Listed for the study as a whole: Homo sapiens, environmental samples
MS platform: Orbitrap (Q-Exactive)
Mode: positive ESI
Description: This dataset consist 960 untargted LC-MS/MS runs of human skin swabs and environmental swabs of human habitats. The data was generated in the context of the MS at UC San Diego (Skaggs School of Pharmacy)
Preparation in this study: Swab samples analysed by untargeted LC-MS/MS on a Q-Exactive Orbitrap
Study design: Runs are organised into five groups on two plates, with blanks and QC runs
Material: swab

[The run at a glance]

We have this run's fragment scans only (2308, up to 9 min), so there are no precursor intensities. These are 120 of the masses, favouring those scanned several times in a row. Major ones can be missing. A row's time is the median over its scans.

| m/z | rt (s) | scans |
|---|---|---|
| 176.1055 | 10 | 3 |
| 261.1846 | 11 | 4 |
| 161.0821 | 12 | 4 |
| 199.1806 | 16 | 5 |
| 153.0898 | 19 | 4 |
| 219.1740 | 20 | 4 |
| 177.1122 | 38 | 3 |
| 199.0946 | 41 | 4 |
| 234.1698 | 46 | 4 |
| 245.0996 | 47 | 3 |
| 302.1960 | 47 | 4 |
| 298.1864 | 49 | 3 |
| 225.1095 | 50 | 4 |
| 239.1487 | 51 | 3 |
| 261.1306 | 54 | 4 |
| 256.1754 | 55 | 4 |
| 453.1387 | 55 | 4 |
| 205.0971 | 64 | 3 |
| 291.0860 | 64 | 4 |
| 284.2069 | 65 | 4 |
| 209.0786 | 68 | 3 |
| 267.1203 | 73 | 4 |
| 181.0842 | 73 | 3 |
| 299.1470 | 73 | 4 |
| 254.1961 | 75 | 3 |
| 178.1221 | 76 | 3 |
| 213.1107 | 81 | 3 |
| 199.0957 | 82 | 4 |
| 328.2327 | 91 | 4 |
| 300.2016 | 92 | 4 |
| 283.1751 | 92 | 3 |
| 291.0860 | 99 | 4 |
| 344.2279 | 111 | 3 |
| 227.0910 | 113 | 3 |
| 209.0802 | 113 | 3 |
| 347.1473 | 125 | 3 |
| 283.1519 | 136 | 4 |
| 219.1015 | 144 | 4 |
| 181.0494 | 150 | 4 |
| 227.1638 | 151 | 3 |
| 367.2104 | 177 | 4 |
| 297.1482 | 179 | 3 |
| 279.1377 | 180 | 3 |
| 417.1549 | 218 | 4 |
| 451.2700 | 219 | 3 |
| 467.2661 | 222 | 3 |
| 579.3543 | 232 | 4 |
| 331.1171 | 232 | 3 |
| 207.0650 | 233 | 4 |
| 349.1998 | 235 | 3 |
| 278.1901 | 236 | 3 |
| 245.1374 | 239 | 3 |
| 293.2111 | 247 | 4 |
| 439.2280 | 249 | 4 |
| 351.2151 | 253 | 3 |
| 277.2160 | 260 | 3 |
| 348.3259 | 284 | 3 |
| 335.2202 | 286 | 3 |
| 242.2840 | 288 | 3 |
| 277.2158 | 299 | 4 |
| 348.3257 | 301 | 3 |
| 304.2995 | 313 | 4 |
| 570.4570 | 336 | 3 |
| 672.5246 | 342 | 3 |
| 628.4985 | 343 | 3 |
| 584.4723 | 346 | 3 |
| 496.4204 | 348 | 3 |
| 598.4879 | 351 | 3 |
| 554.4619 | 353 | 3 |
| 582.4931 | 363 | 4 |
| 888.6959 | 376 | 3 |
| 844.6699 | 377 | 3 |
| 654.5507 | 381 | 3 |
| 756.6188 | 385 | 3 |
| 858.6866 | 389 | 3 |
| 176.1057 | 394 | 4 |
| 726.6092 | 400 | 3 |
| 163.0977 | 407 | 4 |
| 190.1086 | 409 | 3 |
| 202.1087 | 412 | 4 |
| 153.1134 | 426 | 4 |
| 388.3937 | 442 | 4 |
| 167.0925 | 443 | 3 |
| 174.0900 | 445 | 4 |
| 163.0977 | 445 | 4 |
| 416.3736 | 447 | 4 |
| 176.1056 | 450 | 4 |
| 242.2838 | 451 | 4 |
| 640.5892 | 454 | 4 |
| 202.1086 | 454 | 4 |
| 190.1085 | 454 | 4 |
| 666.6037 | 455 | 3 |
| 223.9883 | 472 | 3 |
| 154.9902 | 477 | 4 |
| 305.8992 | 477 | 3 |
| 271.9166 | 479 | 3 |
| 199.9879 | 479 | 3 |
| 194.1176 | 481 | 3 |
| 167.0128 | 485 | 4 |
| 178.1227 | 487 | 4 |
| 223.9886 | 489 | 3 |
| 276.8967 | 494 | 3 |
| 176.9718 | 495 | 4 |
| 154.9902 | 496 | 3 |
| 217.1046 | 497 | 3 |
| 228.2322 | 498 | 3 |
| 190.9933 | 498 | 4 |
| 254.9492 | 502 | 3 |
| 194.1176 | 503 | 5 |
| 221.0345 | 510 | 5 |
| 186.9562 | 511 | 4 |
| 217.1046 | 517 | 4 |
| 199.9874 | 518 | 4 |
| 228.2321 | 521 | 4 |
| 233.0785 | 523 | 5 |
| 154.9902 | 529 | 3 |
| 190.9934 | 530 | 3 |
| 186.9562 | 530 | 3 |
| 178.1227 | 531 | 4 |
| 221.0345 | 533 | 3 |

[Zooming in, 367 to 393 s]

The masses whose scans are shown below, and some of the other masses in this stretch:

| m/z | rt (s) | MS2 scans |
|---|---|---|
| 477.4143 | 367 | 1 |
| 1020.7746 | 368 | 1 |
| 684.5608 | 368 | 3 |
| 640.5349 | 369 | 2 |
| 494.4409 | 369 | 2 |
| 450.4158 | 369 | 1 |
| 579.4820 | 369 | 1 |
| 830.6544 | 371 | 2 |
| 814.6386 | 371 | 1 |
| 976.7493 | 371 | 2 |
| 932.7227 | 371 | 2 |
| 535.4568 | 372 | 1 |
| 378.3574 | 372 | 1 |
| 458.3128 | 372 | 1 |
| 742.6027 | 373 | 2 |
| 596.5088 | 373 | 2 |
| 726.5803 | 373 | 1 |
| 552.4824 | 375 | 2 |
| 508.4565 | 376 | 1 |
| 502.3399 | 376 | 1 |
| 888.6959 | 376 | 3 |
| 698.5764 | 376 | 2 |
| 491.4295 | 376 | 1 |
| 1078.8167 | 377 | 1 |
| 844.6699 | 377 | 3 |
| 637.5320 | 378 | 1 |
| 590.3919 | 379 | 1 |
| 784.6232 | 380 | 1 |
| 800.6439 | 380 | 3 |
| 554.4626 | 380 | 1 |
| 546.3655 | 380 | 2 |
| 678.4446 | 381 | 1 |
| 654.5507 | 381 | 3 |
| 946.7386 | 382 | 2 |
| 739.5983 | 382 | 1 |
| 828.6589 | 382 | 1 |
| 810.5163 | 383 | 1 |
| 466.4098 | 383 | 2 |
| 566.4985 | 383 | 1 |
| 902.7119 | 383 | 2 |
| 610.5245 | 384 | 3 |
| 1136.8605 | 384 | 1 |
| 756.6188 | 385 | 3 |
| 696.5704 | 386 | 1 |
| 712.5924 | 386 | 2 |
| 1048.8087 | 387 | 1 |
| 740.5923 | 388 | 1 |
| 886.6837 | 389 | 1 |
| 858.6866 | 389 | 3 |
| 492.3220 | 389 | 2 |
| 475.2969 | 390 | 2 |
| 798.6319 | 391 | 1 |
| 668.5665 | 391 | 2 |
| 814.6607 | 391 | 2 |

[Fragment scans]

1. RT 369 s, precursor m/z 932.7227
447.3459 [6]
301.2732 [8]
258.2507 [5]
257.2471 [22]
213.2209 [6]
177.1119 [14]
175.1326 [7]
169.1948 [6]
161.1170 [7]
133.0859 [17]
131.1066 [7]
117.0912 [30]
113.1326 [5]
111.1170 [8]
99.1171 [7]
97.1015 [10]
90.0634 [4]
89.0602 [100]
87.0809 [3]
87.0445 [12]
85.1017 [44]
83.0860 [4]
Ion formula probably C48H102NO15+. Estimated probability 0.72.
Assigned peaks:
m/z 447.3459 C28H47O4+
m/z 301.2732 C18H37O3+
m/z 257.2471 C16H33O2+
m/z 213.2209 C14H29O+
m/z 177.1119 C8H17O4+
m/z 175.1326 C9H19O3+
m/z 169.1948 C12H25+
m/z 161.1170 C8H17O3+
m/z 131.1066 C7H15O2+
m/z 117.0912 C6H13O2+
m/z 113.1326 C8H17+
m/z 111.1170 C8H15+
m/z 99.1171 C7H15+
m/z 97.1015 C7H13+
m/z 89.0602 C4H9O2+
m/z 87.0445 C4H7O2+
m/z 85.1017 C6H13+
m/z 83.0860 C6H11+

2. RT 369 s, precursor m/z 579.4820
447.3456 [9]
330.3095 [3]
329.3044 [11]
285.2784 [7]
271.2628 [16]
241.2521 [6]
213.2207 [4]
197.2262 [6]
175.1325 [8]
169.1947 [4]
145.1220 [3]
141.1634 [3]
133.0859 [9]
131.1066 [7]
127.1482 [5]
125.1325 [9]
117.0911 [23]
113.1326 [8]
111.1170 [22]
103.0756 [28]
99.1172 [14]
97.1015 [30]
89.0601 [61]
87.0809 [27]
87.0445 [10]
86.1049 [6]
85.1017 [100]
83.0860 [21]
[M+H]+ of C32H66O8; a weak lead is CCCCCCCCCCCCCCOCC(C)OCC(C)OCC(C)OCC(C)OCCOCCOCCO or something close to it. Estimated probability 0.51. Class: Organooxygen compounds.
Assigned peaks:
m/z 329.3044 C20H41O3+
m/z 285.2784 C18H37O2+
m/z 271.2628 C17H35O2+
m/z 241.2521 C16H33O+
m/z 213.2207 C14H29O+
m/z 197.2262 C14H29+
m/z 175.1325 C9H19O3+
m/z 169.1947 C12H25+
m/z 131.1066 C7H15O2+
m/z 127.1482 C9H19+
m/z 125.1325 C9H17+
m/z 117.0911 C6H13O2+
m/z 113.1326 C8H17+
m/z 111.1170 C8H15+
m/z 103.0756 C5H11O2+
m/z 99.1172 C7H15+
m/z 97.1015 C7H13+
m/z 87.0809 C5H11O+
m/z 87.0445 C4H7O2+
m/z 85.1017 C6H13+
m/z 83.0860 C6H11+
Structure candidates for C32H66O8 [M+H]+, most likely first:
CCCCCCCCCCCCCCOCC(C)OCC(C)OCC(C)OCC(C)OCCOCCOCCO (38%)
CCCCCCCCCCCCCOCC(C)OCC(C)OCC(C)OCC(C)OCC(C)OCCOCCO (8%)
none of these (54%)

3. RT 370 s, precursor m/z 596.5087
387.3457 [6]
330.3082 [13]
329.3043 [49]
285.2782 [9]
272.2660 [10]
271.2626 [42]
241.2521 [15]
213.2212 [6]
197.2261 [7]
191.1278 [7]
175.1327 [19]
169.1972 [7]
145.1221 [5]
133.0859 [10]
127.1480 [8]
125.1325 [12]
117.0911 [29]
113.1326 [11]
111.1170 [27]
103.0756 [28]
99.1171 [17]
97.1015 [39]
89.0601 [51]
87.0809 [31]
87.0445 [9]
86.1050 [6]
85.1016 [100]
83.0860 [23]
Comes out with scan 2, and together they fit one molecule, C32H66O8, as [M+H]+ there and [M+NH4]+ here. Going by this scan only: [M+NH4]+ of C32H66O8; a weak lead is CCCCCCCCCCCCCCCOCC(C)OCC(C)OCC(C)OCCOCCOCCOCCO or something close to it. Estimated probability 0.51. Class: Organooxygen compounds.
Assigned peaks:
m/z 285.2782 C18H37O2+
m/z 271.2626 C17H35O2+
m/z 241.2521 C16H33O+
m/z 213.2212 C14H29O+
m/z 197.2261 C14H29+
m/z 191.1278 C9H19O4+
m/z 175.1327 C9H19O3+
m/z 145.1221 C8H17O2+
m/z 127.1480 C9H19+
m/z 125.1325 C9H17+
m/z 117.0911 C6H13O2+
m/z 113.1326 C8H17+
m/z 111.1170 C8H15+
m/z 103.0756 C5H11O2+
m/z 99.1171 C7H15+
m/z 97.1015 C7H13+
m/z 87.0809 C5H11O+
m/z 87.0445 C4H7O2+
m/z 85.1016 C6H13+
m/z 83.0860 C6H11+

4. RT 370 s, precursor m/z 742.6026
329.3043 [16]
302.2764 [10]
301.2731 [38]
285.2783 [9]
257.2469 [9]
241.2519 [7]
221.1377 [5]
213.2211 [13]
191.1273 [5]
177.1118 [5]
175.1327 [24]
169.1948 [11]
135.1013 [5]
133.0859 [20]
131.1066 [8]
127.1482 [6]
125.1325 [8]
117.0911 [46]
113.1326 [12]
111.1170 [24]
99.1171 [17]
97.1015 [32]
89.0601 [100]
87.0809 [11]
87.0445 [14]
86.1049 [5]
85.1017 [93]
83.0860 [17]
C39H84NO11+; most likely C39H80O11 as [M+NH4]+. No structure assigned. Estimated probability 0.87. Class: Organooxygen compounds.
Assigned peaks:
m/z 329.3043 C20H41O3+
m/z 301.2731 C18H37O3+
m/z 285.2783 C18H37O2+
m/z 257.2469 C16H33O2+
m/z 241.2519 C16H33O+
m/z 213.2211 C14H29O+
m/z 191.1273 C9H19O4+
m/z 175.1327 C9H19O3+
m/z 169.1948 C12H25+
m/z 135.1013 C6H15O3+
m/z 131.1066 C7H15O2+
m/z 127.1482 C9H19+
m/z 125.1325 C9H17+
m/z 117.0911 C6H13O2+
m/z 113.1326 C8H17+
m/z 111.1170 C8H15+
m/z 99.1171 C7H15+
m/z 97.1015 C7H13+
m/z 87.0809 C5H11O+
m/z 87.0445 C4H7O2+
m/z 85.1017 C6H13+
m/z 83.0860 C6H11+

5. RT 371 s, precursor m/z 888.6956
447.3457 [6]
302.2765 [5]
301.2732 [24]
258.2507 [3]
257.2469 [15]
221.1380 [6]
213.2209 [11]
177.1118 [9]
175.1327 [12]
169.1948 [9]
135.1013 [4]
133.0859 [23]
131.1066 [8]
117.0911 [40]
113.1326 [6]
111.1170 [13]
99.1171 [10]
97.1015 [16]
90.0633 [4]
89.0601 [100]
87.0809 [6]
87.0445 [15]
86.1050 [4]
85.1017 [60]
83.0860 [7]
C46H98NO14+; most likely C46H94O14 as [M+NH4]+. No structure assigned. Estimated probability 0.79.
Assigned peaks:
m/z 447.3457 C28H47O4+
m/z 301.2732 C18H37O3+
m/z 257.2469 C16H33O2+
m/z 221.1380 C10H21O5+
m/z 213.2209 C14H29O+
m/z 177.1118 C8H17O4+
m/z 175.1327 C9H19O3+
m/z 169.1948 C12H25+
m/z 135.1013 C6H15O3+
m/z 131.1066 C7H15O2+
m/z 117.0911 C6H13O2+
m/z 113.1326 C8H17+
m/z 111.1170 C8H15+
m/z 99.1171 C7H15+
m/z 97.1015 C7H13+
m/z 89.0601 C4H9O2+
m/z 87.0809 C5H11O+
m/z 87.0445 C4H7O2+
m/z 85.1017 C6H13+
m/z 83.0860 C6H11+

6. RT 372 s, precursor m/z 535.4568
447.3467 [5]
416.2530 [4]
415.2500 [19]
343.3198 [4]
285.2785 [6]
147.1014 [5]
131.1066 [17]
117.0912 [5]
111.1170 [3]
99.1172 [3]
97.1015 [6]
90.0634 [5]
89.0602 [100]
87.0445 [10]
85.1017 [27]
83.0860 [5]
Ion formula probably C30H63O7+. This ion alone may not settle the call. Estimated probability 0.86.
Assigned peaks:
m/z 343.3198 C21H43O3+
m/z 285.2785 C18H37O2+
m/z 147.1014 C7H15O3+
m/z 131.1066 C7H15O2+
m/z 117.0912 C6H13O2+
m/z 97.1015 C7H13+
m/z 87.0445 C4H7O2+
m/z 85.1017 C6H13+
m/z 83.0860 C6H11+

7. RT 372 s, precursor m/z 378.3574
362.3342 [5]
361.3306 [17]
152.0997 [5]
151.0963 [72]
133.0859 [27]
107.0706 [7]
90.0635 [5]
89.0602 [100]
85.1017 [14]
[M+NH4]+ of C21H44O4; a weak lead is 2-[2-(2-pentadecoxyethoxy)ethoxy]ethanol, CCCCCCCCCCCCCCCOCCOCCOCCO or something close to it. Estimated probability 0.66. Class: Organooxygen compounds.
Assigned peaks:
m/z 361.3306 C21H45O4+
m/z 151.0963 C6H15O4+
m/z 107.0706 C4H11O3+
m/z 85.1017 C6H13+

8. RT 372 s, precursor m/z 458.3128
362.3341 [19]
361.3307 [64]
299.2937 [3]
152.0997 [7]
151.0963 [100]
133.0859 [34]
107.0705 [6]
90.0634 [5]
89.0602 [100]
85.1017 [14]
[M+NH4]+ of C21H44O7S; probably 2-[2-(2-pentadecoxyethoxy)ethoxy]ethyl hydrogen sulfate, CCCCCCCCCCCCCCCOCCOCCOCCOS(=O)(=O)O or a near isomer. Estimated probability 0.71. Class: Organic sulfuric acids and derivatives.
Assigned peaks:
m/z 361.3307 C21H45O4+
m/z 151.0963 C6H15O4+
m/z 107.0705 C4H11O3+
m/z 89.0602 C4H9O2+
m/z 85.1017 C6H13+

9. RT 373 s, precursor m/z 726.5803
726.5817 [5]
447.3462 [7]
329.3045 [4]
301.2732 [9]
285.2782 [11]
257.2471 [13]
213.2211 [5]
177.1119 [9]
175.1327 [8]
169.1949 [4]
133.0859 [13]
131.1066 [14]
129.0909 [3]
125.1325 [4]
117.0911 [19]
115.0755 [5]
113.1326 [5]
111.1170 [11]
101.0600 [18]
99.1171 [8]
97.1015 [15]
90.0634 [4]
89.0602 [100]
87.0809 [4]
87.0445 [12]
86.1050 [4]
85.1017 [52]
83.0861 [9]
Low-mass fragments fit 117.0911 C6H13O2+, 115.0755 C6H11O2+, 113.1326 C8H17+, 111.1170 C8H15+, 101.0600 C5H9O2+, 99.1171 C7H15+, 97.1015 C7H13+, 89.0602 C4H9O2+, 87.0445 C4H7O2+, 85.1017 C6H13+, 83.0861 C6H11+. Formula: undetermined. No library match.

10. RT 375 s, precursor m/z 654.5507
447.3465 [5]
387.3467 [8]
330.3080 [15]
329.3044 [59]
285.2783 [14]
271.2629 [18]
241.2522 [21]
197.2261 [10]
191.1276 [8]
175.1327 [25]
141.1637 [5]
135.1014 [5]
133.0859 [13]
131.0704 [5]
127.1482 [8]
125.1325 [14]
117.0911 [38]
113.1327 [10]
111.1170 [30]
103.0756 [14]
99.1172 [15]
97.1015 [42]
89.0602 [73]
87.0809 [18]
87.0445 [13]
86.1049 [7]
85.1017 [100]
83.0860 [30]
C35H76NO9+; most likely C35H72O9 as [M+NH4]+. No structure assigned. Estimated probability 0.85. Class: Organooxygen compounds.
Assigned peaks:
m/z 329.3044 C20H41O3+
m/z 285.2783 C18H37O2+
m/z 271.2629 C17H35O2+
m/z 241.2522 C16H33O+
m/z 197.2261 C14H29+
m/z 191.1276 C9H19O4+
m/z 175.1327 C9H19O3+
m/z 141.1637 C10H21+
m/z 135.1014 C6H15O3+
m/z 131.0704 C6H11O3+
m/z 127.1482 C9H19+
m/z 125.1325 C9H17+
m/z 117.0911 C6H13O2+
m/z 113.1327 C8H17+
m/z 111.1170 C8H15+
m/z 103.0756 C5H11O2+
m/z 99.1172 C7H15+
m/z 97.1015 C7H13+
m/z 87.0809 C5H11O+
m/z 87.0445 C4H7O2+
m/z 85.1017 C6H13+
m/z 83.0860 C6H11+
Structure candidates for C35H72O9 [M+NH4]+, most likely first:
CCCCCCCCCCCCCCOCCOCCOCCOC(C)COC(C)COC(C)COC(C)COC(C)CO (in silico) (12%)
none of these (88%)

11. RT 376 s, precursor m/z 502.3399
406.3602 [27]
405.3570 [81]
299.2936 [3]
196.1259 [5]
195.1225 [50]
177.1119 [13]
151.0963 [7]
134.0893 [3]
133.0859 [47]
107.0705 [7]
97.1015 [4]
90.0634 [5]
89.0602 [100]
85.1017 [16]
[M+NH4]+ of C23H48O8S; a weak lead is CCCCCCCCCCCCCCCOCCOCCOCCOCCOS(=O)(=O)O or something close to it. Estimated probability 0.65. Class: Organic sulfuric acids and derivatives.
Assigned peaks:
m/z 405.3570 C23H49O5+
m/z 195.1225 C8H19O5+
m/z 177.1119 C8H17O4+
m/z 151.0963 C6H15O4+
m/z 107.0705 C4H11O3+
m/z 89.0602 C4H9O2+
m/z 85.1017 C6H13+

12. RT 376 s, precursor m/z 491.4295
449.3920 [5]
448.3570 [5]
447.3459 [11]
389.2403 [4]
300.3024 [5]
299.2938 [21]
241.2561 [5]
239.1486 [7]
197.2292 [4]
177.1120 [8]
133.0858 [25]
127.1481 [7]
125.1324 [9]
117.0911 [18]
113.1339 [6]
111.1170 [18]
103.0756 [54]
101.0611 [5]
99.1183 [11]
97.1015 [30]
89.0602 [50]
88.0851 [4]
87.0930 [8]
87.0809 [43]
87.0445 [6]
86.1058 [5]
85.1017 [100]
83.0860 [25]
C28H59O6+; most likely C28H58O6 as [M+H]+. No structure assigned. Estimated probability 0.89. Class: Organooxygen compounds.
Assigned peaks:
m/z 299.2938 C19H39O2+
m/z 239.1486 C10H23O6+
m/z 127.1481 C9H19+
m/z 125.1324 C9H17+
m/z 117.0911 C6H13O2+
m/z 111.1170 C8H15+
m/z 103.0756 C5H11O2+
m/z 97.1015 C7H13+
m/z 87.0809 C5H11O+
m/z 87.0445 C4H7O2+
m/z 85.1017 C6H13+
m/z 83.0860 C6H11+

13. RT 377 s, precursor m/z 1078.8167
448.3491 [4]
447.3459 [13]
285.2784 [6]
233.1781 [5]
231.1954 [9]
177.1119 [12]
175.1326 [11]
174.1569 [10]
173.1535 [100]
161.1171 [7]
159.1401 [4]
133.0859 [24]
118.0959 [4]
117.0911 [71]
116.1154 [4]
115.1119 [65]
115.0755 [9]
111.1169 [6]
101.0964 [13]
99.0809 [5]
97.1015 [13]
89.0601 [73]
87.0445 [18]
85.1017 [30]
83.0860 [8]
Low-mass fragments fit 117.0911 C6H13O2+, 115.1119 C7H15O+, 115.0755 C6H11O2+, 111.1169 C8H15+, 101.0964 C6H13O+, 99.0809 C6H11O+, 97.1015 C7H13+, 89.0601 C4H9O2+, 87.0445 C4H7O2+, 85.1017 C6H13+, 83.0860 C6H11+. Formula: undetermined. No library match.

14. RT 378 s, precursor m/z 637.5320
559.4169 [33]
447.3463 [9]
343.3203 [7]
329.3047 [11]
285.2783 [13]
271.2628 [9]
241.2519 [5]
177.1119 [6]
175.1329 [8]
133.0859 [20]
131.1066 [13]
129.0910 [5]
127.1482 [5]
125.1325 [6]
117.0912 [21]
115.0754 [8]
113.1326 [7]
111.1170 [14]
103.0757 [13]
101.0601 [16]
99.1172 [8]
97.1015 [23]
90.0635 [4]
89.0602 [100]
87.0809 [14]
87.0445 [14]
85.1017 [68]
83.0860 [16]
Low-mass fragments fit 131.1066 C7H15O2+, 125.1325 C9H17+, 117.0912 C6H13O2+, 115.0754 C6H11O2+, 113.1326 C8H17+, 111.1170 C8H15+, 103.0757 C5H11O2+, 101.0601 C5H9O2+, 99.1172 C7H15+, 97.1015 C7H13+, 89.0602 C4H9O2+, 87.0809 C5H11O+, 87.0445 C4H7O2+, 85.1017 C6H13+, 83.0860 C6H11+. Formula: undetermined. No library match.

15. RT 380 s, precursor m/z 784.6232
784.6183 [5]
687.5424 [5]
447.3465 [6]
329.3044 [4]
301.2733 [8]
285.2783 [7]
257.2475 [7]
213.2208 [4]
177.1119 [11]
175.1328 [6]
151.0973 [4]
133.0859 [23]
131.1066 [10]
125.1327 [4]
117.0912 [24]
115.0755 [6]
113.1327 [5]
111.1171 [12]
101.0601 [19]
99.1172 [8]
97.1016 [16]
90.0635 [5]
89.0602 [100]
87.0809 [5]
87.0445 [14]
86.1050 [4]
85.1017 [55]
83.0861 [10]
Ion formula probably C43H87NNaO9+. This ion alone may not settle the call. Estimated probability 0.79.
Assigned peaks:
m/z 687.5424 C39H75O9+
m/z 329.3044 C20H41O3+
m/z 301.2733 C18H37O3+
m/z 285.2783 C18H37O2+
m/z 257.2475 C16H33O2+
m/z 175.1328 C9H19O3+
m/z 131.1066 C7H15O2+
m/z 117.0912 C6H13O2+
m/z 115.0755 C6H11O2+
m/z 113.1327 C8H17+
m/z 111.1171 C8H15+
m/z 101.0601 C5H9O2+
m/z 99.1172 C7H15+
m/z 97.1016 C7H13+
m/z 87.0809 C5H11O+
m/z 87.0445 C4H7O2+
m/z 85.1017 C6H13+
m/z 83.0861 C6H11+

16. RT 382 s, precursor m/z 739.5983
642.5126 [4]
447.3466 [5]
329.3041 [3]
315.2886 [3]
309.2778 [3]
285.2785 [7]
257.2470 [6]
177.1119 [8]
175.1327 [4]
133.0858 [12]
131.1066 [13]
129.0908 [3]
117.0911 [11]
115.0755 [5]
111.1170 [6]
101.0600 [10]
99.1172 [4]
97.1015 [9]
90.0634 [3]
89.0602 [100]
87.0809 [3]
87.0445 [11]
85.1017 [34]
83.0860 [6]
Low-mass fragments fit 131.1066 C7H15O2+, 117.0911 C6H13O2+, 111.1170 C8H15+, 101.0600 C5H9O2+, 97.1015 C7H13+, 89.0602 C4H9O2+, 87.0445 C4H7O2+, 85.1017 C6H13+, 83.0860 C6H11+. Formula: undetermined. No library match.

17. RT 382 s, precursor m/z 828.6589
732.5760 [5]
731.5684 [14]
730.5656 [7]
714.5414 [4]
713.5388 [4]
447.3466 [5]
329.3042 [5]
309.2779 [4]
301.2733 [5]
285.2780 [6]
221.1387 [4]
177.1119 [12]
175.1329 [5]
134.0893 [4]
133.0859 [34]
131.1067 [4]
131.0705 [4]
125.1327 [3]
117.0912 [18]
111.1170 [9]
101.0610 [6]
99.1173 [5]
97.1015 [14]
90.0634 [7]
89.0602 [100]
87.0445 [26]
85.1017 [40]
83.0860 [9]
Low-mass fragments fit 117.0912 C6H13O2+, 111.1170 C8H15+, 99.1173 C7H15+, 97.1015 C7H13+, 89.0602 C4H9O2+, 87.0445 C4H7O2+, 85.1017 C6H13+, 83.0860 C6H11+. Formula: undetermined. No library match.

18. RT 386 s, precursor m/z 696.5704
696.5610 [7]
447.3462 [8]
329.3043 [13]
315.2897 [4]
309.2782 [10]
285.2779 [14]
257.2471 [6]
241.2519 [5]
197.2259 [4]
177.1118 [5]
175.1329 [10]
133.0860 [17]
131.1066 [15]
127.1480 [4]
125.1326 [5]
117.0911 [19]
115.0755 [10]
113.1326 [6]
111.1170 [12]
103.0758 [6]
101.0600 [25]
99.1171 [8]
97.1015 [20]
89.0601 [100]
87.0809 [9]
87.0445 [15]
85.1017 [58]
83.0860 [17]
Low-mass fragments fit 131.1066 C7H15O2+, 125.1326 C9H17+, 117.0911 C6H13O2+, 115.0755 C6H11O2+, 113.1326 C8H17+, 111.1170 C8H15+, 103.0758 C5H11O2+, 101.0600 C5H9O2+, 99.1171 C7H15+, 97.1015 C7H13+, 89.0601 C4H9O2+, 87.0809 C5H11O+, 87.0445 C4H7O2+, 85.1017 C6H13+, 83.0860 C6H11+. Formula: undetermined. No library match.

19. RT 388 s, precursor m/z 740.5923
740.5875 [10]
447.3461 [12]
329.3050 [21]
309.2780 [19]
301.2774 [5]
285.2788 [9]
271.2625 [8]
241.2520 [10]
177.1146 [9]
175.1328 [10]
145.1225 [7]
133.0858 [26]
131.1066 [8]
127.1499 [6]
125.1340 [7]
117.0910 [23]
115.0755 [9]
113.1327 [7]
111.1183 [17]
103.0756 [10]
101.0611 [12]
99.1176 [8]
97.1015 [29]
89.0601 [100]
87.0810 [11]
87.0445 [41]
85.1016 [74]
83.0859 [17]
Low-mass fragments fit 145.1225 C8H17O2+, 117.0910 C6H13O2+, 115.0755 C6H11O2+, 113.1327 C8H17+, 103.0756 C5H11O2+, 99.1176 C7H15+, 97.1015 C7H13+, 89.0601 C4H9O2+, 87.0810 C5H11O+, 87.0445 C4H7O2+, 85.1016 C6H13+, 83.0859 C6H11+. Formula: undetermined. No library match.

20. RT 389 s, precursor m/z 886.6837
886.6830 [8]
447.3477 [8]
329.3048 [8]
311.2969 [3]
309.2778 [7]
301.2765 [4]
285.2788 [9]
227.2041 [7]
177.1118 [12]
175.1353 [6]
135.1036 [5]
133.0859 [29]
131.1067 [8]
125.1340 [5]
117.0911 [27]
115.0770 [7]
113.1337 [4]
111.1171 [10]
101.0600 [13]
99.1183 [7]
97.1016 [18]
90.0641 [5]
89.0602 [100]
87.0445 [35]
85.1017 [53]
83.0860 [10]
Low-mass fragments fit 131.1067 C7H15O2+, 117.0911 C6H13O2+, 111.1171 C8H15+, 101.0600 C5H9O2+, 97.1016 C7H13+, 89.0602 C4H9O2+, 87.0445 C4H7O2+, 85.1017 C6H13+, 83.0860 C6H11+. Formula: undetermined. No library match.

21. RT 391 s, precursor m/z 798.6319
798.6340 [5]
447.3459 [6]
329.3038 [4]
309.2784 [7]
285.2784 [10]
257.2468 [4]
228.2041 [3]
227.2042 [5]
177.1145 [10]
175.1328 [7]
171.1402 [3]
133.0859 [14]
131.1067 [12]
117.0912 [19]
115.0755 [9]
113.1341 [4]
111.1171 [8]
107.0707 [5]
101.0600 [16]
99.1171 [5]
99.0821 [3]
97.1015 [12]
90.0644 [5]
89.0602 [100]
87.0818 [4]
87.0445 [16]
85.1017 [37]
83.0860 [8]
Low-mass fragments fit 131.1067 C7H15O2+, 117.0912 C6H13O2+, 115.0755 C6H11O2+, 111.1171 C8H15+, 101.0600 C5H9O2+, 97.1015 C7H13+, 89.0602 C4H9O2+, 87.0445 C4H7O2+, 85.1017 C6H13+, 83.0860 C6H11+. Formula: undetermined. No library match.

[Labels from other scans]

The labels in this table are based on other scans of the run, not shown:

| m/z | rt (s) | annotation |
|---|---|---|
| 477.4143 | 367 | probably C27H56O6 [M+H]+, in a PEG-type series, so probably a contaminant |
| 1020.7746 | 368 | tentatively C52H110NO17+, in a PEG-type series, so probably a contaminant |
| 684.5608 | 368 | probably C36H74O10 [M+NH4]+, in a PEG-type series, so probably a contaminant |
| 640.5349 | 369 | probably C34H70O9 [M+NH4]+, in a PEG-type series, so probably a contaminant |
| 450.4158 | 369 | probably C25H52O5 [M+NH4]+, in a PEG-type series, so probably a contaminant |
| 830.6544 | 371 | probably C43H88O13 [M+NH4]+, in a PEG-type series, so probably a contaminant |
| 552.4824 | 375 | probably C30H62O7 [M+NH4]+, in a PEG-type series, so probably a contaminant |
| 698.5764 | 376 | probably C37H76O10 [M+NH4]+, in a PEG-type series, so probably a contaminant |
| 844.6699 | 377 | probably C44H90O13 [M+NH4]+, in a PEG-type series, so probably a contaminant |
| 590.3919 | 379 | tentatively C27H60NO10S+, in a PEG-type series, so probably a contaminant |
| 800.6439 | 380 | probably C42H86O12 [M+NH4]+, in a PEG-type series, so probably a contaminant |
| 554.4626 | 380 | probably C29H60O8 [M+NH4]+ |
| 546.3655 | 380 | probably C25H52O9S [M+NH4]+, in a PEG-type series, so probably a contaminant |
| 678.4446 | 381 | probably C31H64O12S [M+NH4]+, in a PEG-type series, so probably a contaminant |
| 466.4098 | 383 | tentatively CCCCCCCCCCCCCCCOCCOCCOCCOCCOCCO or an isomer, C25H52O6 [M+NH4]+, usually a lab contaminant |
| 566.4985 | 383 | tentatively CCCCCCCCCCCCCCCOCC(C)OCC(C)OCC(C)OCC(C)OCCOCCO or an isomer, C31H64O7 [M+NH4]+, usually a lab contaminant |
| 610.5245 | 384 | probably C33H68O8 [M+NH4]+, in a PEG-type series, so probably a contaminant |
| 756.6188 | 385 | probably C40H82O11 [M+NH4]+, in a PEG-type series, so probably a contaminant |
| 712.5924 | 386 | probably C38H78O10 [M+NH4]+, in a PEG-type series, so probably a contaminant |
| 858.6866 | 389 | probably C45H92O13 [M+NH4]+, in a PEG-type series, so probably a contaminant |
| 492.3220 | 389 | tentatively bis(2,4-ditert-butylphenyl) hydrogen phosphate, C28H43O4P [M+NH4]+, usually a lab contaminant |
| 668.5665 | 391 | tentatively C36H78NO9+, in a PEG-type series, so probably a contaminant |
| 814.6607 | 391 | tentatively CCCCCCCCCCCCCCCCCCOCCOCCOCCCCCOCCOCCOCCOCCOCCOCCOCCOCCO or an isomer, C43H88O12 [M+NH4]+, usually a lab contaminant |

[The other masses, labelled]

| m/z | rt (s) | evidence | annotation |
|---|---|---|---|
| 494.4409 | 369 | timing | probably [M+NH4]+ of the molecule that gives 477.4143 (C27H56O6), in a PEG-type series, so probably a contaminant |
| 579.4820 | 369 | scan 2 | tentatively CCCCCCCCCCCCCCOCC(C)OCC(C)OCC(C)OCC(C)OCCOCCOCCO or an isomer, C32H66O8 [M+H]+, usually a lab contaminant |
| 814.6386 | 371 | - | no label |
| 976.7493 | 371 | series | probably a PEG-type polymer or detergent, in a series with steps of C2H4O |
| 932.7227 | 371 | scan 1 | tentatively C48H102NO15+, in a PEG-type series, so probably a contaminant |
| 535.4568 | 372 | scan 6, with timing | probably [M+H]+ of the molecule that gives 552.4824 (C30H62O7), in a PEG-type series, so probably a contaminant |
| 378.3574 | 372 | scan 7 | tentatively 2-[2-(2-pentadecoxyethoxy)ethoxy]ethanol or an isomer, C21H44O4 [M+NH4]+, usually a lab contaminant |
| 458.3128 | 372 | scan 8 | likely 2-[2-(2-pentadecoxyethoxy)ethoxy]ethyl hydrogen sulfate or an isomer, C21H44O7S [M+NH4]+, usually a lab contaminant |
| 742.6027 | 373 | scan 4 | probably C39H80O11 [M+NH4]+, in a PEG-type series, so probably a contaminant |
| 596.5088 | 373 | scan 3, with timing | tentatively CCCCCCCCCCCCCCCOCC(C)OCC(C)OCC(C)OCCOCCOCCOCCO or an isomer, C32H66O8 [M+NH4]+, usually a lab contaminant, though it may just be [M+NH4]+ of the molecule that gives 579.4820 (C32H66O8), usually a lab contaminant |
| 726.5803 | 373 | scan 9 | no label |
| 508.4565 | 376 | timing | probably [M+NH4]+ of the molecule that gives 491.4295 (C28H58O6), in a PEG-type series, so probably a contaminant |
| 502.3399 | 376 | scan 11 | tentatively CCCCCCCCCCCCCCCOCCOCCOCCOCCOS(=O)(=O)O or an isomer, C23H48O8S [M+NH4]+, usually a lab contaminant |
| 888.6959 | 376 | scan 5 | probably C46H94O14 [M+NH4]+, in a PEG-type series, so probably a contaminant |
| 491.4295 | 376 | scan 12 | probably C28H58O6 [M+H]+, in a PEG-type series, so probably a contaminant |
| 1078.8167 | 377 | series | probably a PEG-type polymer or detergent, in a series with steps of C2H4O |
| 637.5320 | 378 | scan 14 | no label |
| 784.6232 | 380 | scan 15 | tentatively C43H87NNaO9+ |
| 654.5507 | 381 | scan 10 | probably C35H72O9 [M+NH4]+, in a PEG-type series, so probably a contaminant |
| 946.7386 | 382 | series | probably a PEG-type polymer or detergent, in a series with steps of C2H4O |
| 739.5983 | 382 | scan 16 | no label |
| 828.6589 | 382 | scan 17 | no label |
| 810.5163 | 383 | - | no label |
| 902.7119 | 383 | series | probably a PEG-type polymer or detergent, in a series with steps of C2H4O |
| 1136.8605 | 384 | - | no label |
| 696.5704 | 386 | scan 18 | no label |
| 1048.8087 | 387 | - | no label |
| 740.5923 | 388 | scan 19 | no label |
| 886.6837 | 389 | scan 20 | no label |
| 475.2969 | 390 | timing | probably [M+H]+ of the molecule that gives 492.3220 (C28H43O4P), usually a lab contaminant |
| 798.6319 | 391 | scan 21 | no label |

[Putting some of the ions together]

- At 367 s, 2 masses probably come from one molecule, C27H56O6, in a PEG-type series, so probably a contaminant: 477.4143 [M+H]+ and 494.4409 [M+NH4]+.
- At 375 s, 2 masses probably come from one molecule, C30H62O7, in a PEG-type series, so probably a contaminant: 552.4824 [M+NH4]+ and 535.4568 [M+H]+.
- At 376 s, 2 masses probably come from one molecule, C28H58O6, in a PEG-type series, so probably a contaminant: 491.4295 [M+H]+ and 508.4565 [M+NH4]+.
- At 389 s, 2 masses probably come from one molecule, tentatively bis(2,4-ditert-butylphenyl) hydrogen phosphate (C28H43O4P), usually a lab contaminant: 492.3220 [M+NH4]+ and 475.2969 [M+H]+.